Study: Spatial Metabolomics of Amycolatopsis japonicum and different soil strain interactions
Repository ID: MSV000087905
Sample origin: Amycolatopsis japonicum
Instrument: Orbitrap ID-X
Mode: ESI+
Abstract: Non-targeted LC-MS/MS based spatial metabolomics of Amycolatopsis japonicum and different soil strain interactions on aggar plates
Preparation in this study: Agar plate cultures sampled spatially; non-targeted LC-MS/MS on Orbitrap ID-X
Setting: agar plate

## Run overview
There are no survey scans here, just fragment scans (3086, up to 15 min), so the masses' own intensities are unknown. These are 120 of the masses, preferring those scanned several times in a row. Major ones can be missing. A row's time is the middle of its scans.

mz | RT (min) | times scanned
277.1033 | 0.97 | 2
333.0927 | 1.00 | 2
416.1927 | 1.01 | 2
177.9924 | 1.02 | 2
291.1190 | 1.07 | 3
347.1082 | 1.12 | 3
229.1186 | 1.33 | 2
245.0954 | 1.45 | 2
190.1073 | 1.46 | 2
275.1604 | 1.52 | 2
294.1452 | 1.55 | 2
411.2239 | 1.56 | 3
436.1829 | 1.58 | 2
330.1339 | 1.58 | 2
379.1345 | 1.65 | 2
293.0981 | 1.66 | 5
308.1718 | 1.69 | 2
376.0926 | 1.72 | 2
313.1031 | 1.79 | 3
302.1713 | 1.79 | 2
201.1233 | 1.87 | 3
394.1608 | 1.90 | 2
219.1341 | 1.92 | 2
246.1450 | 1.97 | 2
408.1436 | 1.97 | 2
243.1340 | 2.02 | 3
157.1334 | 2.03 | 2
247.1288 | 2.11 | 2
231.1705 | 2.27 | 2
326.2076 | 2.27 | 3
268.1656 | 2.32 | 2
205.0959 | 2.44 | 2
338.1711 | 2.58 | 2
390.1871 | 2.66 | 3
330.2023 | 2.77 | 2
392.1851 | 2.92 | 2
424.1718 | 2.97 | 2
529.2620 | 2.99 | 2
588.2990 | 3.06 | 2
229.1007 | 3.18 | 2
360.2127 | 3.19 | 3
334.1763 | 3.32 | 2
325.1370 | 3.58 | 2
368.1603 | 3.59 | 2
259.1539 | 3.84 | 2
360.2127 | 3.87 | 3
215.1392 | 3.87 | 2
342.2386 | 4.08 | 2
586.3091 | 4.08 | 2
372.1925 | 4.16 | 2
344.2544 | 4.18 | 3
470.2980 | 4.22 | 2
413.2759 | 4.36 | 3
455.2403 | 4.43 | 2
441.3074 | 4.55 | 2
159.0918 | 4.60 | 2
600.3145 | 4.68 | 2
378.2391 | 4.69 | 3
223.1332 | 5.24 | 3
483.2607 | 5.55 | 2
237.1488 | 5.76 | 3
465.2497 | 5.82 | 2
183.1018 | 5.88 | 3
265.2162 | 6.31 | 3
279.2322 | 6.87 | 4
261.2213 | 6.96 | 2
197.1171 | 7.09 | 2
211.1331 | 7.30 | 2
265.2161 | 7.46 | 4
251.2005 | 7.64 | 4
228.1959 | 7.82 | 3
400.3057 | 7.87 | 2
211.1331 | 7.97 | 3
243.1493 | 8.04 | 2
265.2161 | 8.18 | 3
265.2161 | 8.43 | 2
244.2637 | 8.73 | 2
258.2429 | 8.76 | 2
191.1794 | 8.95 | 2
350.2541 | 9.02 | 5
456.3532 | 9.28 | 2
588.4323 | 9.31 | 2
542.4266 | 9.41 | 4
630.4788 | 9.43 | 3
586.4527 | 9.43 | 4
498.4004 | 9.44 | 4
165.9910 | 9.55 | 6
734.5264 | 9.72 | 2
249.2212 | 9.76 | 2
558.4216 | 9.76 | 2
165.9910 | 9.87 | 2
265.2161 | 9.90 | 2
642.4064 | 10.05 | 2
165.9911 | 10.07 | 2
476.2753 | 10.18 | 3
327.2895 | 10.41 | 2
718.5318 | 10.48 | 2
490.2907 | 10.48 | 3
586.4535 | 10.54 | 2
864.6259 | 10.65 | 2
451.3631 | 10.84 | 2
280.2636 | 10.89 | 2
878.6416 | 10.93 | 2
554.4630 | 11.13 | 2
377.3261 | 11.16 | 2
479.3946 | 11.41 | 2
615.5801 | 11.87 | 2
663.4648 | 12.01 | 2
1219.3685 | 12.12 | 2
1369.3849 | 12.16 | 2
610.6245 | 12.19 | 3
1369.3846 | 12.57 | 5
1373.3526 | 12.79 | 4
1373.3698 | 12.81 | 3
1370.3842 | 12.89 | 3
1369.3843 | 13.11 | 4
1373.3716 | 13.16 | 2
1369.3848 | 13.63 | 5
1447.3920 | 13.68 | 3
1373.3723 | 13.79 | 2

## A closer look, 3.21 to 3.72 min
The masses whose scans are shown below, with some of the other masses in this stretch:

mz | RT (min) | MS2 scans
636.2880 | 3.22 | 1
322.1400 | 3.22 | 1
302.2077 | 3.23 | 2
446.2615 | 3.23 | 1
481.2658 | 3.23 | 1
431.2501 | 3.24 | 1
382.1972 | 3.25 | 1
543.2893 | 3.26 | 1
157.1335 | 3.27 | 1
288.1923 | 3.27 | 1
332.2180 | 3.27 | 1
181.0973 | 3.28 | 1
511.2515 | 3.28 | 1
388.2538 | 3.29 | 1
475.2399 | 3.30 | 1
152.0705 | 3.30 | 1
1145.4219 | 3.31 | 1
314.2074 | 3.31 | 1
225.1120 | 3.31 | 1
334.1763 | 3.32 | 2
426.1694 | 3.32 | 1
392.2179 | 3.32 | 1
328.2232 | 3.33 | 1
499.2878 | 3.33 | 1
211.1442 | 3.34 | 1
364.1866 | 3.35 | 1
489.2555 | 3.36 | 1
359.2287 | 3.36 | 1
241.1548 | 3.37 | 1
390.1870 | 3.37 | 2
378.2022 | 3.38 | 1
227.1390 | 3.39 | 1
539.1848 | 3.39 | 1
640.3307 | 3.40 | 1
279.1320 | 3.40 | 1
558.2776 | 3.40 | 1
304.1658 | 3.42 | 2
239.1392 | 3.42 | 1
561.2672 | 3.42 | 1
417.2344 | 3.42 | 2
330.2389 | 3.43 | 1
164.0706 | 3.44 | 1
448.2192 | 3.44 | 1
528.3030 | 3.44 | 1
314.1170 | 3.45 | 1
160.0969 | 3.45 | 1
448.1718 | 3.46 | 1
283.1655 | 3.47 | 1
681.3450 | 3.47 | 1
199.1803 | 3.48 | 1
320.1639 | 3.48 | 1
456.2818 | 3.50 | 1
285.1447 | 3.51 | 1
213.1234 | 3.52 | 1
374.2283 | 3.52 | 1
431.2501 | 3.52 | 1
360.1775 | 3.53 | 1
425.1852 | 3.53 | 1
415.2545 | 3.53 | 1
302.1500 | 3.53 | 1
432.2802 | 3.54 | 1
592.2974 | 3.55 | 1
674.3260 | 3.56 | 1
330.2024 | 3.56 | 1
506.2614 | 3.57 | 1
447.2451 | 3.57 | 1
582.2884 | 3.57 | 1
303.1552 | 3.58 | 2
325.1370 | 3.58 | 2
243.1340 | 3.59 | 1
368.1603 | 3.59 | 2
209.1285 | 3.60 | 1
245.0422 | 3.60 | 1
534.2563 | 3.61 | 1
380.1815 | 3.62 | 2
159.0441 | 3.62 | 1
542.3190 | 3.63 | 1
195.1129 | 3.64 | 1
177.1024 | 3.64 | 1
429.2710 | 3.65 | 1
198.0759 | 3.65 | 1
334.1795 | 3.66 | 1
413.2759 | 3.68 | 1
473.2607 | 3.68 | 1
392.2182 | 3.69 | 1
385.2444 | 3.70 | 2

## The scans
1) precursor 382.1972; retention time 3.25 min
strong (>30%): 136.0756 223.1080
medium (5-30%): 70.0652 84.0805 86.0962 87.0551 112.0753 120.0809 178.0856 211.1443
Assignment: Tentatively Ser-Tyr-Ile, CCC(C)C(NC(=O)C(Cc1ccc(O)cc1)NC(=O)C(N)CO)C(=O)O or a related isomer (C18H27N3O6, [M+H]+).
Annotated peaks: m/z 70.0652 C4H8N+ | m/z 84.0805 C5H10N+ | m/z 86.0962 C5H12N+ | m/z 87.0551 C3H7N2O+ | m/z 112.0753 C6H10NO+ | m/z 120.0809 C8H10N+ | m/z 136.0756 C8H10NO+ | m/z 178.0856 C10H12NO2+ | m/z 211.1443 C11H19N2O2+ | m/z 223.1080 C11H15N2O3+
Candidates for C18H27N3O6 [M+H]+, with the chance of each: Ser-Tyr-Ile, CCC(C)C(NC(=O)C(Cc1ccc(O)cc1)NC(=O)C(N)CO)C(=O)O 0.17 | Ser-Tyr-Leu, CC(C)CC(NC(=O)C(Cc1ccc(O)cc1)NC(=O)C(N)CO)C(=O)O 0.13 | not listed 0.70

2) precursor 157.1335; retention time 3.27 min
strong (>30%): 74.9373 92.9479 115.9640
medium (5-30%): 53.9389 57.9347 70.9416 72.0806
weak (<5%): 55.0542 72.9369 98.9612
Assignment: The ion is C8H17N2O+. A better scan would help confirm this. Much of the strong signal is not assigned to this ion.

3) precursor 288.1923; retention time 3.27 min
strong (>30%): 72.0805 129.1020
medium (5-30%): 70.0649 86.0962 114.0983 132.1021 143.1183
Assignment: C13H26N3O4+; most likely C13H25N3O4 as [M+H]+. No structure assigned.
Annotated peaks: m/z 70.0649 C4H8N+ | m/z 72.0805 C4H10N+ | m/z 86.0962 C5H12N+ | m/z 129.1020 C6H13N2O+ | m/z 132.1021 C6H14NO2+ | m/z 143.1183 C7H15N2O+
Candidates for C13H25N3O4 [M+H]+, with the chance of each: Val-Gly-Ile, CCC(C)C(NC(=O)CNC(=O)C(N)C(C)C)C(=O)O 0.36 | Val-Gly-Leu, CC(C)CC(NC(=O)CNC(=O)C(N)C(C)C)C(=O)O 0.09 | not listed 0.55

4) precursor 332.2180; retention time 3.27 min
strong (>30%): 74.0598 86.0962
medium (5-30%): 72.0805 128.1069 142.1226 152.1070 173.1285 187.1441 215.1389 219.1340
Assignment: Tentatively Ile-Thr-Val, CCC(C)C(N)C(=O)NC(C(=O)NC(C(=O)O)C(C)C)C(C)O or a related isomer (C15H29N3O5, [M+H]+). Class: Polypeptides.
Annotated peaks: m/z 72.0805 C4H10N+ | m/z 74.0598 C3H8NO+ | m/z 86.0962 C5H12N+ | m/z 128.1069 C7H14NO+ | m/z 142.1226 C8H16NO+ | m/z 152.1070 C9H14NO+ | m/z 173.1285 C8H17N2O2+ | m/z 187.1441 C9H19N2O2+ | m/z 215.1389 C10H19N2O3+ | m/z 219.1340 C9H19N2O4+
Candidates for C15H29N3O5 [M+H]+, with the chance of each: Ile-Thr-Val, CCC(C)C(N)C(=O)NC(C(=O)NC(C(=O)O)C(C)C)C(C)O 0.41 | Leu-Thr-Val, CC(C)CC(N)C(=O)NC(C(=O)NC(C(=O)O)C(C)C)C(C)O 0.07 | not listed 0.52

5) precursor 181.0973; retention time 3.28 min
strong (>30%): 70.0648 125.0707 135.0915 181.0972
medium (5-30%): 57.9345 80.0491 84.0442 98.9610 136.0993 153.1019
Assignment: The ion is C9H13N2O2+.
Annotated peaks: m/z 70.0648 C4H8N+ | m/z 80.0491 C5H6N+ | m/z 84.0442 C4H6NO+ | m/z 125.0707 C6H9N2O+ | m/z 135.0915 C8H11N2+ | m/z 136.0993 C8H12N2+• | m/z 153.1019 C8H13N2O+ | m/z 181.0972 C9H13N2O2+ (precursor)

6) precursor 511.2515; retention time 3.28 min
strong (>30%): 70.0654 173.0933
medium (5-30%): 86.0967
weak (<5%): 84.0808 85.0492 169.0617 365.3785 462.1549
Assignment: Fragments with one fitting formula: 86.0967 C5H12N+, 70.0654 C4H8N+. Possible markers: 86.0967 (leucine or isoleucine immonium), 70.0654 (proline immonium).

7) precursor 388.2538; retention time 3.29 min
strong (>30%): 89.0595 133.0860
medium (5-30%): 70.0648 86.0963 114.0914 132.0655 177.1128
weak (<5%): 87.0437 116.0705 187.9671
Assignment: [M+NH4]+ of C16H34O9, probably Octaethylene glycol, OCCOCCOCCOCCOCCOCCOCCOCCO.
Annotated peaks: m/z 87.0437 C4H7O2+ | m/z 89.0595 C4H9O2+ (piece *CCOCCO) | m/z 133.0860 C6H13O3+ (piece *CCOCCOCCO) | m/z 177.1128 C8H17O4+ (piece *CCOCCOCCOCCO)
Candidates for C16H34O9 [M+NH4]+, with the chance of each: Octaethylene glycol, OCCOCCOCCOCCOCCOCCOCCOCCO 0.89 | not listed 0.11

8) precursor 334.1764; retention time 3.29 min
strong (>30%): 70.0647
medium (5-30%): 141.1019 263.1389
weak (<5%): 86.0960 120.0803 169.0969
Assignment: Likely Ala-Pro-Phe, CC(N)C(=O)N1CCCC1C(=O)NC(Cc1ccccc1)C(=O)O or a close isomer (C17H23N3O4, [M+H]+).
Annotated peaks: m/z 70.0647 C4H8N+ | m/z 120.0803 C8H10N+ | m/z 141.1019 C7H13N2O+ | m/z 169.0969 C8H13N2O2+ | m/z 263.1389 C14H19N2O3+

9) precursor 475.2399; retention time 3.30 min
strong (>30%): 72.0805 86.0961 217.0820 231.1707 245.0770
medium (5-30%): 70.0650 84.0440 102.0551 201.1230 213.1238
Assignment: C20H35N4O9+; most likely C20H34N4O9 as [M+H]+. No structure assigned. Class: Polypeptides.
Annotated peaks: m/z 70.0650 C4H8N+ | m/z 72.0805 C4H10N+ | m/z 84.0440 C4H6NO+ | m/z 86.0961 C5H12N+ | m/z 102.0551 C4H8NO2+ | m/z 201.1230 C9H17N2O3+ | m/z 213.1238 C10H17N2O3+ | m/z 217.0820 C8H13N2O5+ | m/z 231.1707 C11H23N2O3+ | m/z 245.0770 C9H13N2O6+

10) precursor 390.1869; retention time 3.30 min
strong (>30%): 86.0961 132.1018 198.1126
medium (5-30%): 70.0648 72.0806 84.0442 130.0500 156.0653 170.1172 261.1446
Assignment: C16H28N3O8+; most likely C16H27N3O8 as [M+H]+. No structure assigned.
Annotated peaks: m/z 70.0648 C4H8N+ | m/z 72.0806 C4H10N+ | m/z 84.0442 C4H6NO+ | m/z 86.0961 C5H12N+ | m/z 130.0500 C5H8NO3+ | m/z 132.1018 C6H14NO2+ | m/z 156.0653 C7H10NO3+ | m/z 170.1172 C9H16NO2+ | m/z 198.1126 C10H16NO3+ | m/z 261.1446 C11H21N2O5+
Candidates for C16H27N3O8 [M+H]+, with the chance of each: CC(C)CC(NC(=O)CCC(NC(=O)CCC(N)C(=O)O)C(=O)O)C(=O)O (in silico) 0.19 | not listed 0.81

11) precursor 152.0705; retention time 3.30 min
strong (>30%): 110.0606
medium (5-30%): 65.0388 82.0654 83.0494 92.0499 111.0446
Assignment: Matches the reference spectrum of Acetaminophen. Formula C8H9NO2, ion [M+H]+, structure CC(=O)Nc1ccc(O)cc1. Ambiguous: 2-Acetamidophenol (CC(=O)Nc1ccccc1O) fits too.
Annotated peaks: m/z 65.0388 C5H5+ | m/z 82.0654 C5H8N+ | m/z 92.0499 C6H6N+ | m/z 110.0606 C6H8NO+ | m/z 111.0446 C6H7O2+

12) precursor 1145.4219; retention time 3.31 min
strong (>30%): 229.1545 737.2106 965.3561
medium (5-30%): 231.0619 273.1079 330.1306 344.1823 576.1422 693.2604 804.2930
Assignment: Losses from the precursor: C6H12O6 to 965.3561.

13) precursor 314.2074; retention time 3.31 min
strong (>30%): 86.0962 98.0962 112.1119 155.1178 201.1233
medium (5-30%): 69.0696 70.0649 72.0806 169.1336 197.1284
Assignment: C15H28N3O4+; most likely C15H27N3O4 as [M+H]+. No structure assigned.
Annotated peaks: m/z 69.0696 C5H9+ | m/z 70.0649 C4H8N+ | m/z 72.0806 C4H10N+ | m/z 86.0962 C5H12N+ | m/z 98.0962 C6H12N+ | m/z 112.1119 C7H14N+ | m/z 155.1178 C8H15N2O+ | m/z 169.1336 C9H17N2O+ | m/z 197.1284 C10H17N2O2+ | m/z 201.1233 C9H17N2O3+

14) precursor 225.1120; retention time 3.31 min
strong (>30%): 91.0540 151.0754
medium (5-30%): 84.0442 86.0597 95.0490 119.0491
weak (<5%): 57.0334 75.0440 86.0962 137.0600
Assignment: C12H17O4+; most likely C12H16O4 as [M+H]+. No structure assigned.
Annotated peaks: m/z 75.0440 C3H7O2+ | m/z 91.0540 C7H7+ | m/z 95.0490 C6H7O+ | m/z 119.0491 C8H7O+ | m/z 137.0600 C8H9O2+ | m/z 151.0754 C9H11O2+
Candidates for C12H16O4 [M+H]+, with the chance of each: 2-(4-hydroxy-3-methoxyphenyl)ethyl propanoate, CCC(=O)OCCc1ccc(O)c(OC)c1 0.24 | not listed 0.76

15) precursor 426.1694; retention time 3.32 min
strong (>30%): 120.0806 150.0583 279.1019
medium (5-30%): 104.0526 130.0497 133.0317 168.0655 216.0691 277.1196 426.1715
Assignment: C19H28N3O6S+; most likely C19H27N3O6S as [M+H]+. No structure assigned.
Annotated peaks: m/z 104.0526 C4H10NS+ | m/z 120.0806 C8H10N+ | m/z 130.0497 C5H8NO3+ | m/z 133.0317 C5H9O2S+ | m/z 150.0583 C5H12NO2S+ | m/z 168.0655 C8H10NO3+ | m/z 216.0691 C9H14NO3S+ | m/z 279.1019 C18H15O3+ | m/z 426.1715 C19H28N3O6S+ (precursor)
Candidates for C19H27N3O6S [M+H]+, with the chance of each: CSCCC(NC(=O)CCC(NC(=O)C(N)Cc1ccccc1)C(=O)O)C(=O)O (in silico) 0.22 | Phe-Glu-Met, CSCCC(NC(=O)C(CCC(=O)O)NC(=O)C(N)Cc1ccccc1)C(=O)O 0.04 | not listed 0.74

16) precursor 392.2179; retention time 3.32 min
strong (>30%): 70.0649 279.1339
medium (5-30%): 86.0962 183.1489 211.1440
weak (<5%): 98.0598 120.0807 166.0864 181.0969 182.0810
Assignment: Tentatively Ile-Pro-Tyr, CCC(C)C(N)C(=O)N1CCCC1C(=O)NC(Cc1ccc(O)cc1)C(=O)O or a related isomer (C20H29N3O5, [M+H]+). Class: Carboxylic acids and derivatives.
Annotated peaks: m/z 70.0649 C4H8N+ | m/z 86.0962 C5H12N+ | m/z 120.0807 C8H10N+ | m/z 183.1489 C10H19N2O+ | m/z 211.1440 C11H19N2O2+ | m/z 279.1339 C14H19N2O4+
Candidates for C20H29N3O5 [M+H]+, with the chance of each: Ile-Pro-Tyr, CCC(C)C(N)C(=O)N1CCCC1C(=O)NC(Cc1ccc(O)cc1)C(=O)O 0.29 | Leu-Pro-Tyr, CC(C)CC(N)C(=O)N1CCCC1C(=O)NC(Cc1ccc(O)cc1)C(=O)O 0.15 | not listed 0.56

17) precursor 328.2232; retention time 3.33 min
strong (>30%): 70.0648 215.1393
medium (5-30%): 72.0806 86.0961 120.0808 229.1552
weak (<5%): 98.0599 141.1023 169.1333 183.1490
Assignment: C16H30N3O4+; most likely C16H29N3O4 as [M+H]+. No structure assigned.
Annotated peaks: m/z 70.0648 C4H8N+ | m/z 72.0806 C4H10N+ | m/z 86.0961 C5H12N+ | m/z 120.0808 C8H10N+ | m/z 183.1490 C10H19N2O+ | m/z 215.1393 C10H19N2O3+ | m/z 229.1552 C11H21N2O3+
Candidates for C16H29N3O4 [M+H]+, with the chance of each: Ile-Pro-Val, CCC(C)C(N)C(=O)N1CCCC1C(=O)NC(C(=O)O)C(C)C 0.28 | Leu-Pro-Val, CC(C)CC(N)C(=O)N1CCCC1C(=O)NC(C(=O)O)C(C)C 0.10 | CCC(C)C(NC(=O)C1CCCN1C(=O)C(N)C(C)C)C(=O)O 0.03 | not listed 0.59

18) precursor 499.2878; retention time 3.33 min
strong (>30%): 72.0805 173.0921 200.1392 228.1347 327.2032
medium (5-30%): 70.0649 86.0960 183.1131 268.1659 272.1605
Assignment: C22H39N6O7+; most likely C22H38N6O7 as [M+H]+. No structure assigned.
Annotated peaks: m/z 70.0649 C4H8N+ | m/z 72.0805 C4H10N+ | m/z 86.0960 C5H12N+ | m/z 173.0921 C7H13N2O3+ | m/z 183.1131 C9H15N2O2+ | m/z 200.1392 C9H18N3O2+ | m/z 228.1347 C10H18N3O3+ | m/z 268.1659 C13H22N3O3+ | m/z 272.1605 C12H22N3O4+

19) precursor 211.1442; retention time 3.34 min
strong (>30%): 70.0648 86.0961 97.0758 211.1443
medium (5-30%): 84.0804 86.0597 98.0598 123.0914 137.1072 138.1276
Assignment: The ion is C11H19N2O2+.
Annotated peaks: m/z 70.0648 C4H8N+ | m/z 84.0804 C5H10N+ | m/z 86.0597 C4H8NO+ | m/z 86.0961 C5H12N+ | m/z 97.0758 C5H9N2+ | m/z 98.0598 C5H8NO+ | m/z 123.0914 C7H11N2+ | m/z 137.1072 C8H13N2+ | m/z 138.1276 C9H16N+ | m/z 211.1443 C11H19N2O2+ (precursor)
Candidates, with the chance of each: Cyclo(proline-leucine), CC(C)CC1NC(=O)C2CCCN2C1=O as [M+H]+ 0.27 | Pro-ile, CCC(C)C(NC(=O)C1CCCN1)C(=O)O as [M+H-H2O]+ 0.06 | not listed 0.67

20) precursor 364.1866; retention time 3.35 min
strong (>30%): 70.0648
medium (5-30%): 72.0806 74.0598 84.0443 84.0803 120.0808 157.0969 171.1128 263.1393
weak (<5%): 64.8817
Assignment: Likely Thr-Pro-Phe, CC(O)C(N)C(=O)N1CCCC1C(=O)NC(Cc1ccccc1)C(=O)O or a close isomer (C18H25N3O5, [M+H]+). Class: Polypeptides.
Annotated peaks: m/z 70.0648 C4H8N+ | m/z 72.0806 C4H10N+ | m/z 74.0598 C3H8NO+ | m/z 84.0443 C4H6NO+ | m/z 84.0803 C5H10N+ | m/z 120.0808 C8H10N+ | m/z 157.0969 C7H13N2O2+ | m/z 171.1128 C8H15N2O2+ | m/z 263.1393 C14H19N2O3+

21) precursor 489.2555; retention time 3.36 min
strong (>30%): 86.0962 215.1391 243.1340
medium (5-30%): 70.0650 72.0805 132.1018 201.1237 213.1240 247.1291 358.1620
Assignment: C21H37N4O9+; most likely C21H36N4O9 as [M+H]+. No structure assigned. Class: Polypeptides.
Annotated peaks: m/z 70.0650 C4H8N+ | m/z 72.0805 C4H10N+ | m/z 86.0962 C5H12N+ | m/z 132.1018 C6H14NO2+ | m/z 201.1237 C9H17N2O3+ | m/z 213.1240 C10H17N2O3+ | m/z 215.1391 C10H19N2O3+ | m/z 243.1340 C11H19N2O4+ | m/z 247.1291 C10H19N2O5+

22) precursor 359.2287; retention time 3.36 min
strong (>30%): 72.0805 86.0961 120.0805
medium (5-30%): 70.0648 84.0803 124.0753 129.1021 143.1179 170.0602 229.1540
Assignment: Tentative composition C16H31N4O5+.
Annotated peaks: m/z 70.0648 C4H8N+ | m/z 72.0805 C4H10N+ | m/z 84.0803 C5H10N+ | m/z 86.0961 C5H12N+ | m/z 120.0805 C8H10N+ | m/z 124.0753 C7H10NO+ | m/z 129.1021 C6H13N2O+ | m/z 143.1179 C7H15N2O+ | m/z 170.0602 C11H8NO+ | m/z 229.1540 C11H21N2O3+

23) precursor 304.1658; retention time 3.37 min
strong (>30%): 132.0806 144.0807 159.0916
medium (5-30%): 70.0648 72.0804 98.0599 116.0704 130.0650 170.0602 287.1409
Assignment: Likely tryptophylvaline, CC(C)C(NC(=O)C(N)Cc1c[nH]c2ccccc12)C(=O)O or a close isomer (C16H21N3O3, [M+H]+).
Annotated peaks: m/z 70.0648 C4H8N+ | m/z 72.0804 C4H10N+ | m/z 98.0599 C5H8NO+ | m/z 116.0704 C5H10NO2+ | m/z 130.0650 C9H8N+ | m/z 132.0806 C9H10N+ | m/z 144.0807 C10H10N+ | m/z 159.0916 C10H11N2+ | m/z 170.0602 C11H8NO+

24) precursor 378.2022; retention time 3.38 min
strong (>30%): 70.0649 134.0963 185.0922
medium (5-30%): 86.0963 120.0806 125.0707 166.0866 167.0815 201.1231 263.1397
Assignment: C19H28N3O5+; most likely C19H27N3O5 as [M+H]+. No structure assigned.
Annotated peaks: m/z 70.0649 C4H8N+ | m/z 86.0963 C5H12N+ | m/z 120.0806 C8H10N+ | m/z 125.0707 C6H9N2O+ | m/z 134.0963 C9H12N+ | m/z 166.0866 C9H12NO2+ | m/z 167.0815 C8H11N2O2+ | m/z 185.0922 C8H13N2O3+ | m/z 201.1231 C9H17N2O3+
Candidates for C19H27N3O5 [M+H]+, with the chance of each: CNC(Cc1ccccc1)C(=O)NC(C(=O)N1CCCC1C(=O)O)C(C)O (in silico) 0.14 | not listed 0.86

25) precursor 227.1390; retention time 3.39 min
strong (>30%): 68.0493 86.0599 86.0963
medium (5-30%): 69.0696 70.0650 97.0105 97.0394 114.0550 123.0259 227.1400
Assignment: Tentatively cyclo(L-Leu-L-4-Hyp), CC(C)CC1NC(=O)C2CC(O)CN2C1=O or a related isomer (C11H18N2O3, [M+H]+). Class: Carboxylic acids and derivatives.
Annotated peaks: m/z 68.0493 C4H6N+ | m/z 69.0696 C5H9+ | m/z 70.0650 C4H8N+ | m/z 86.0599 C4H8NO+ | m/z 86.0963 C5H12N+ | m/z 97.0394 C4H5N2O+ | m/z 114.0550 C5H8NO2+ | m/z 227.1400 C11H19N2O3+ (precursor)
Candidates for C11H18N2O3 [M+H]+, with the chance of each: cyclo(L-Leu-L-4-Hyp), CC(C)CC1NC(=O)C2CC(O)CN2C1=O 0.41 | CC(C)CC1NC(=O)C2C(O)CCN2C1=O 0.26 | CCC(C)C1NC(=O)C2C(O)CCN2C1=O 0.05 | CCC(C)C1NC(=O)C2CCC(O)N2C1=O 0.04 | CC(C)CC1N=C(O)C2CCC(O)N2C1=O 0.03 | not listed 0.21

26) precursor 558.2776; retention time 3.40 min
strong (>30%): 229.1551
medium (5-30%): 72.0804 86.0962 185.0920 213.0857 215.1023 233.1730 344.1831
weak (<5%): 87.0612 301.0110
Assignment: Fragments with one fitting formula: 86.0962 C5H12N+, 72.0804 C4H10N+.

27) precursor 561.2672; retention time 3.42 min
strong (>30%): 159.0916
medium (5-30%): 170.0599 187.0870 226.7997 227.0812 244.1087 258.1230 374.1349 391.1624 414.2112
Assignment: Fragments with one fitting formula: 159.0916 C10H11N2+. Possible markers: 159.0916 (tryptophan immonium). Tentative formulas, best first: C26H37N6O8+ 0.09.

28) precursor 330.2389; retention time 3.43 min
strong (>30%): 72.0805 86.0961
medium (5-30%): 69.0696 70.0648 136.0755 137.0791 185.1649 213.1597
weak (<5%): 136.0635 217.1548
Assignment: C16H32N3O4+; most likely C16H31N3O4 as [M+H]+. No structure assigned.
Annotated peaks: m/z 69.0696 C5H9+ | m/z 70.0648 C4H8N+ | m/z 72.0805 C4H10N+ | m/z 86.0961 C5H12N+ | m/z 136.0755 C8H10NO+ | m/z 185.1649 C10H21N2O+ | m/z 213.1597 C11H21N2O2+ | m/z 217.1548 C10H21N2O3+
Candidates for C16H31N3O4 [M+H]+, with the chance of each: Leu-Val-Val, CC(C)CC(N)C(=O)NC(C(=O)NC(C(=O)O)C(C)C)C(C)C 0.11 | Ile-Val-Val, CCC(C)C(N)C(=O)NC(C(=O)NC(C(=O)O)C(C)C)C(C)C 0.05 | Val-Ile-Val, CCC(C)C(NC(=O)C(N)C(C)C)C(=O)NC(C(=O)O)C(C)C 0.05 | Val-Leu-Val, CC(C)CC(NC(=O)C(N)C(C)C)C(=O)NC(C(=O)O)C(C)C 0.03 | not listed 0.76

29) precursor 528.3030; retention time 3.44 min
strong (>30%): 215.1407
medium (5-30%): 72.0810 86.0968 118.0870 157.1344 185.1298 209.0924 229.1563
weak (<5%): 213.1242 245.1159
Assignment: Fragments with one fitting formula: 86.0968 C5H12N+, 72.0810 C4H10N+. Possible markers: 86.0968 (leucine or isoleucine immonium).

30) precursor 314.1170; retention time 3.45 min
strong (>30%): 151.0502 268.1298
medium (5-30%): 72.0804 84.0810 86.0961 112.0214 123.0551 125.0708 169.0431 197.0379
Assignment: Tentative composition C13H20N3O4S+.
Annotated peaks: m/z 72.0804 C4H10N+ | m/z 84.0810 C5H10N+ | m/z 86.0961 C5H12N+ | m/z 112.0214 C5H6NS+ | m/z 123.0551 C6H7N2O+ | m/z 125.0708 C6H9N2O+ | m/z 151.0502 C7H7N2O2+ | m/z 169.0431 C7H9N2OS+ | m/z 197.0379 C8H9N2O2S+

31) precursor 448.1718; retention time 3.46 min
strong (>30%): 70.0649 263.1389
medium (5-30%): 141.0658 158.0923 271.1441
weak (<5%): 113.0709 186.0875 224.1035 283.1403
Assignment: Tentative formulas, best first: C21H26N3O8+ 0.79. If right, neutral C21H25N3O8, [M+H]+. Under C21H26N3O8+: peaks explained: 271.1441 C16H19N2O2+, 263.1389 C14H19N2O3+, 158.0923 C6H12N3O2+, 141.0658 C6H9N2O2+, 70.0649 C4H8N+.

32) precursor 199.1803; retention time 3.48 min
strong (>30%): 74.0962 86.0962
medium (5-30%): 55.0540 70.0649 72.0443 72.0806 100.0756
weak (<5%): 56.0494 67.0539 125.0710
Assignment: C11H23N2O+; most likely C11H22N2O as [M+H]+. No structure assigned.
Annotated peaks: m/z 55.0540 C4H7+ | m/z 56.0494 C3H6N+ | m/z 67.0539 C5H7+ | m/z 70.0649 C4H8N+ | m/z 72.0443 C3H6NO+ | m/z 72.0806 C4H10N+ | m/z 74.0962 C4H12N+ | m/z 86.0962 C5H12N+ | m/z 100.0756 C5H10NO+
Candidates for C11H22N2O [M+H]+, with the chance of each: 3-cyclohexyl-1,1-diethylurea, CCN(CC)C(=O)NC1CCCCC1 0.20 | not listed 0.80

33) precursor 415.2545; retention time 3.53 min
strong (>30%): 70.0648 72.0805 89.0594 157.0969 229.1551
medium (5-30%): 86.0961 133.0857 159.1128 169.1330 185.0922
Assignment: Fragments with one fitting formula: 169.1330 C9H17N2O+, 159.1128 C7H15N2O2+, 157.0969 C7H13N2O2+, 133.0857 C6H13O3+, 89.0594 C4H9O2+, 86.0961 C5H12N+, 72.0805 C4H10N+, 70.0648 C4H8N+. Possible markers: 133.0857 (polyethylene glycol unit), 89.0594 (polyethylene glycol unit), 70.0648 (proline immonium). Tentative formulas, best first: C19H35N4O6+ 0.10.

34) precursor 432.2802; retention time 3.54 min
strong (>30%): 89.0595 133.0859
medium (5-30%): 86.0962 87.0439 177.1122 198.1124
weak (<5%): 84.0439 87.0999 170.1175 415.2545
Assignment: [M+NH4]+ of C18H38O10, probably Nonaethylene glycol, OCCOCCOCCOCCOCCOCCOCCOCCOCCO.
Annotated peaks: m/z 87.0439 C4H7O2+ | m/z 89.0595 C4H9O2+ (piece *CCOCCO) | m/z 133.0859 C6H13O3+ (piece *CCOCCOCCO) | m/z 177.1122 C8H17O4+ (piece *CCOCCOCCOCCO) | m/z 198.1124 C10H16NO3+
Candidates for C18H38O10 [M+NH4]+, with the chance of each: Nonaethylene glycol, OCCOCCOCCOCCOCCOCCOCCOCCOCCO 0.86 | not listed 0.14

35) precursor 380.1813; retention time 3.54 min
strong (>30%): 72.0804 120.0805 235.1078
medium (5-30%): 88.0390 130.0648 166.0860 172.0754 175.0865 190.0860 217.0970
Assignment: Tentatively Asp-Phe-Val, CC(C)C(NC(=O)C(Cc1ccccc1)NC(=O)C(N)CC(=O)O)C(=O)O or a related isomer (C18H25N3O6, [M+H]+).
Annotated peaks: m/z 72.0804 C4H10N+ | m/z 88.0390 C3H6NO2+ | m/z 120.0805 C8H10N+ | m/z 130.0648 C9H8N+ | m/z 166.0860 C9H12NO2+ | m/z 172.0754 C11H10NO+ | m/z 175.0865 C10H11N2O+ | m/z 190.0860 C11H12NO2+ | m/z 217.0970 C12H13N2O2+ | m/z 235.1078 C12H15N2O3+

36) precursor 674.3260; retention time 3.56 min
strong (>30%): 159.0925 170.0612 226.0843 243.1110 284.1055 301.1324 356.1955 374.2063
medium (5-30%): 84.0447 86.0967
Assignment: Tentative composition C30H44N9O9+.
Annotated peaks: m/z 84.0447 C4H6NO+ | m/z 86.0967 C5H12N+ | m/z 226.0843 C12H10N4O+• | m/z 243.1110 C12H13N5O+• | m/z 301.1324 C20H17N2O+ | m/z 356.1955 C20H26N3O3+ | m/z 374.2063 C20H28N3O4+
Candidates for C30H43N9O9 [M+H]+, with the chance of each: CC(NC(=O)C(Cc1c[nH]c2ccccc12)NC(=O)C(CCC(N)=O)NC(=O)C(N)CC(N)=O)C(=O)NC(C(=O)NCC(=O)O)C(C)C 0.07 | CCC(C)C(NC(=O)C(CC(N)=O)NC(=O)C(Cc1c[nH]c2ccccc12)NC(=O)C(CCC(N)=O)NC(=O)C(N)CC(N)=O)C(=O)O (in silico) 0.05 | CCC(C)C(NC(=O)C(Cc1c[nH]c2ccccc12)NC(=O)C(CC(N)=O)NC(=O)C(N)CCC(N)=O)C(=O)NC(CC(N)=O)C(=O)O (in silico) 0.03 | not listed 0.85

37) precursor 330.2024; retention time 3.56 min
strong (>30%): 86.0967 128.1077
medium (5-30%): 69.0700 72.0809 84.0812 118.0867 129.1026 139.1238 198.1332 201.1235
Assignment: C15H28N3O5+; most likely C15H27N3O5 as [M+H]+. No structure assigned.
Annotated peaks: m/z 69.0700 C5H9+ | m/z 72.0809 C4H10N+ | m/z 84.0812 C5H10N+ | m/z 86.0967 C5H12N+ | m/z 118.0867 C5H12NO2+ | m/z 128.1077 C7H14NO+ | m/z 129.1026 C6H13N2O+ | m/z 201.1235 C9H17N2O3+

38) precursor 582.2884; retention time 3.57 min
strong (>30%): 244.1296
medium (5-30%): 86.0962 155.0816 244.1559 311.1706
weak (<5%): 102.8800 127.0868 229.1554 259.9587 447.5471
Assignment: Fragments with one fitting formula: 155.0816 C7H11N2O2+, 86.0962 C5H12N+. Possible markers: 86.0962 (leucine or isoleucine immonium).

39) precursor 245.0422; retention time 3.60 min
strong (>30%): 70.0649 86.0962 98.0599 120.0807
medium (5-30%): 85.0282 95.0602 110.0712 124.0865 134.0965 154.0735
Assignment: Fragments with one fitting formula: 124.0865 C6H10N3+, 110.0712 C5H8N3+, 98.0599 C5H8NO+, 95.0602 C5H7N2+, 85.0282 C4H5O2+, 70.0649 C4H8N+. Possible markers: 70.0649 (proline immonium). Tentative formulas, best first: C9H13N2O2S2+ 0.16.

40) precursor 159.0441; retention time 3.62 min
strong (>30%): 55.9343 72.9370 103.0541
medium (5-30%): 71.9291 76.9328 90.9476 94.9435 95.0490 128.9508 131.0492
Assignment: C10H7O2+; most likely C10H6O2 as [M+H]+. No structure assigned. Much of the strong signal is not assigned to this ion.

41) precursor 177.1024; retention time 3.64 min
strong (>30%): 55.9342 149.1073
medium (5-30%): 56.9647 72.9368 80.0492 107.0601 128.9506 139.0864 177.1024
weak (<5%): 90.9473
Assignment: Tentative composition C10H13N2O+.
Annotated peaks: m/z 80.0492 C5H6N+ | m/z 107.0601 C6H7N2+ | m/z 139.0864 C7H11N2O+ | m/z 149.1073 C9H13N2+ | m/z 177.1024 C10H13N2O+ (precursor)

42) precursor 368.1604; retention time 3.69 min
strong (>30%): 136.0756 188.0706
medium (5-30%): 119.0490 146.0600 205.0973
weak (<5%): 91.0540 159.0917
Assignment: Likely YW dipeptide, NC(Cc1ccc(O)cc1)C(=O)NC(Cc1c[nH]c2ccccc12)C(=O)O or a close isomer (C20H21N3O4, [M+H]+). Class: Carboxylic acids and derivatives.
Annotated peaks: m/z 91.0540 C7H7+ | m/z 119.0490 C8H7O+ | m/z 136.0756 C8H10NO+ | m/z 146.0600 C9H8NO+ | m/z 188.0706 C11H10NO2+ | m/z 205.0973 C11H13N2O2+

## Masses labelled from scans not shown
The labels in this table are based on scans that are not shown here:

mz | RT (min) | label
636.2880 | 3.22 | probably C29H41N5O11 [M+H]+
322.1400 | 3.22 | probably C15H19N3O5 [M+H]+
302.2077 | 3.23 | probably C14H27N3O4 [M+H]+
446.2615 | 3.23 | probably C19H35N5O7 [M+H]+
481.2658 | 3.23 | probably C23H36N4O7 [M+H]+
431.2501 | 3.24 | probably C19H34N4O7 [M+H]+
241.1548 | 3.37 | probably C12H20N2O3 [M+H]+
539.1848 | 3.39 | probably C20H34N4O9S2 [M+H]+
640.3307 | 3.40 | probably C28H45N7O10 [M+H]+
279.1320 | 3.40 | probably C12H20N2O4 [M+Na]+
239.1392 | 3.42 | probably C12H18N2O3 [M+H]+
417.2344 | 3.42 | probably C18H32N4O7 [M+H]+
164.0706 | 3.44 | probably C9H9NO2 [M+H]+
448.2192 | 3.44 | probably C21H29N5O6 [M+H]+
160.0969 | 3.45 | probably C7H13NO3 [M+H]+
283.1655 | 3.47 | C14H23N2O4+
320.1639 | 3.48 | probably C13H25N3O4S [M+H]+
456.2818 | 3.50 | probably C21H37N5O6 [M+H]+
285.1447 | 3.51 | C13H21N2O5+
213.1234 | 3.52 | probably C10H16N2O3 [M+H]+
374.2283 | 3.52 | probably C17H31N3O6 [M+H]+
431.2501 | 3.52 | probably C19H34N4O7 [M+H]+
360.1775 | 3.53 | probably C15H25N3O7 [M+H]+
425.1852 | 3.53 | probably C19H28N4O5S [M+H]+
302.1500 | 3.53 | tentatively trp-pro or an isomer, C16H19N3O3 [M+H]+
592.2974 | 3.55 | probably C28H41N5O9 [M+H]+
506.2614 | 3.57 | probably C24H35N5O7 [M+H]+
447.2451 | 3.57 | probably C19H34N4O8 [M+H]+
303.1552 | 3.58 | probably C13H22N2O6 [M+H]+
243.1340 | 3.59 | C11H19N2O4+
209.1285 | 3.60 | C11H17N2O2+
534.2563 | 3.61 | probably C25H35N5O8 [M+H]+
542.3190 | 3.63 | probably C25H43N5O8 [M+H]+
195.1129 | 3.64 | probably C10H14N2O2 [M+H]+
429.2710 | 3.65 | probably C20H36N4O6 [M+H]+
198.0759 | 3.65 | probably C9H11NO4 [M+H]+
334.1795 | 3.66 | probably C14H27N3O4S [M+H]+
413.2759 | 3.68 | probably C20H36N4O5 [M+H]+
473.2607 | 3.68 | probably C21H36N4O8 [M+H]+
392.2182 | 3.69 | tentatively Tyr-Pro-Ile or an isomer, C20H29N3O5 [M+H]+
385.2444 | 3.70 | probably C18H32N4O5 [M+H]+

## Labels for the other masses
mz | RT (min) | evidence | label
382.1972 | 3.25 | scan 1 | tentatively Ser-Tyr-Ile or an isomer, C18H27N3O6 [M+H]+
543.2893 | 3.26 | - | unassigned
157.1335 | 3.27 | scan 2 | probably C8H17N2O+ (the spectrum may be mixed)
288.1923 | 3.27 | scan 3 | probably C13H25N3O4 [M+H]+
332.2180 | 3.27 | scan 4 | tentatively Ile-Thr-Val or an isomer, C15H29N3O5 [M+H]+
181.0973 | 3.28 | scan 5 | C9H13N2O2+
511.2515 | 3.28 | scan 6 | unassigned
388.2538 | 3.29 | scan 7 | likely Octaethylene glycol, C16H34O9 [M+NH4]+, usually a lab contaminant
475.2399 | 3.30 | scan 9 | probably C20H34N4O9 [M+H]+
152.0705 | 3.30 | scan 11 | putatively Acetaminophen or an isomer, C8H9NO2 [M+H]+
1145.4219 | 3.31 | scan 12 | unassigned
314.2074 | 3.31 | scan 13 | probably C15H27N3O4 [M+H]+
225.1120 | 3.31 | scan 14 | probably C12H16O4 [M+H]+
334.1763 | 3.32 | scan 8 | likely Ala-Pro-Phe or an isomer, C17H23N3O4 [M+H]+
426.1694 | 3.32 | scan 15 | probably C19H27N3O6S [M+H]+
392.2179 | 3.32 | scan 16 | tentatively Ile-Pro-Tyr or an isomer, C20H29N3O5 [M+H]+
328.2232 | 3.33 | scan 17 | probably C16H29N3O4 [M+H]+
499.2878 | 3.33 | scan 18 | probably C22H38N6O7 [M+H]+
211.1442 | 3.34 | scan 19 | C11H19N2O2+
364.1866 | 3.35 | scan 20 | likely Thr-Pro-Phe or an isomer, C18H25N3O5 [M+H]+
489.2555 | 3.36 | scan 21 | probably C21H36N4O9 [M+H]+
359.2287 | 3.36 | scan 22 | tentatively C16H31N4O5+
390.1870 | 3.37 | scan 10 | probably C16H27N3O8 [M+H]+
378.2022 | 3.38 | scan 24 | probably C19H27N3O5 [M+H]+
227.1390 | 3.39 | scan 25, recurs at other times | tentatively cyclo(L-Leu-L-4-Hyp) or an isomer, C11H18N2O3 [M+H]+ (perhaps background, or a peak's tail)
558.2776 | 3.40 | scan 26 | unassigned
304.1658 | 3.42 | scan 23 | likely tryptophylvaline or an isomer, C16H21N3O3 [M+H]+
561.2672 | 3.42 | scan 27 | unassigned
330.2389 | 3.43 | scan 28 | probably C16H31N3O4 [M+H]+
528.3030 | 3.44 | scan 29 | unassigned
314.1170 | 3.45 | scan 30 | tentatively C13H20N3O4S+
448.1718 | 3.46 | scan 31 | unassigned
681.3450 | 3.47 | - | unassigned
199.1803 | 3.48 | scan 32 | probably C11H22N2O [M+H]+
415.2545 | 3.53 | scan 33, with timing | probably [M+H]+ of the molecule that gives 432.2802 (likely Nonaethylene glycol), usually a lab contaminant
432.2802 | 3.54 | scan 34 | likely Nonaethylene glycol, C18H38O10 [M+NH4]+, usually a lab contaminant
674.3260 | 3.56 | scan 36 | tentatively C30H44N9O9+
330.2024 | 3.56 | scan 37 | probably C15H27N3O5 [M+H]+
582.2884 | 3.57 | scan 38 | unassigned
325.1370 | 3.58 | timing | probably [M+Na]+ of the molecule that gives 303.1552 (C13H22N2O6)
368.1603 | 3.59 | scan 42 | likely YW dipeptide or an isomer, C20H21N3O4 [M+H]+
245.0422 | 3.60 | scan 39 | unassigned
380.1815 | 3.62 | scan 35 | tentatively Asp-Phe-Val or an isomer, C18H25N3O6 [M+H]+
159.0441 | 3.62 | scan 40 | probably C10H6O2 [M+H]+ (the spectrum may be mixed)
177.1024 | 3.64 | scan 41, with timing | probably [M+H-H2O]+ of the molecule that gives 195.1129 (C10H14N2O2)

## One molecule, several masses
- At 3.54 min, 2 masses probably come from one molecule, likely Nonaethylene glycol (C18H38O10), usually a lab contaminant: 432.2802 [M+NH4]+ and 415.2545 [M+H]+.
- At 3.58 min, 2 masses probably come from one molecule, C13H22N2O6: 303.1552 [M+H]+ and 325.1370 [M+Na]+.
- At 3.64 min, 2 masses probably come from one molecule, C10H14N2O2: 195.1129 [M+H]+ and 177.1024 [M+H-H2O]+.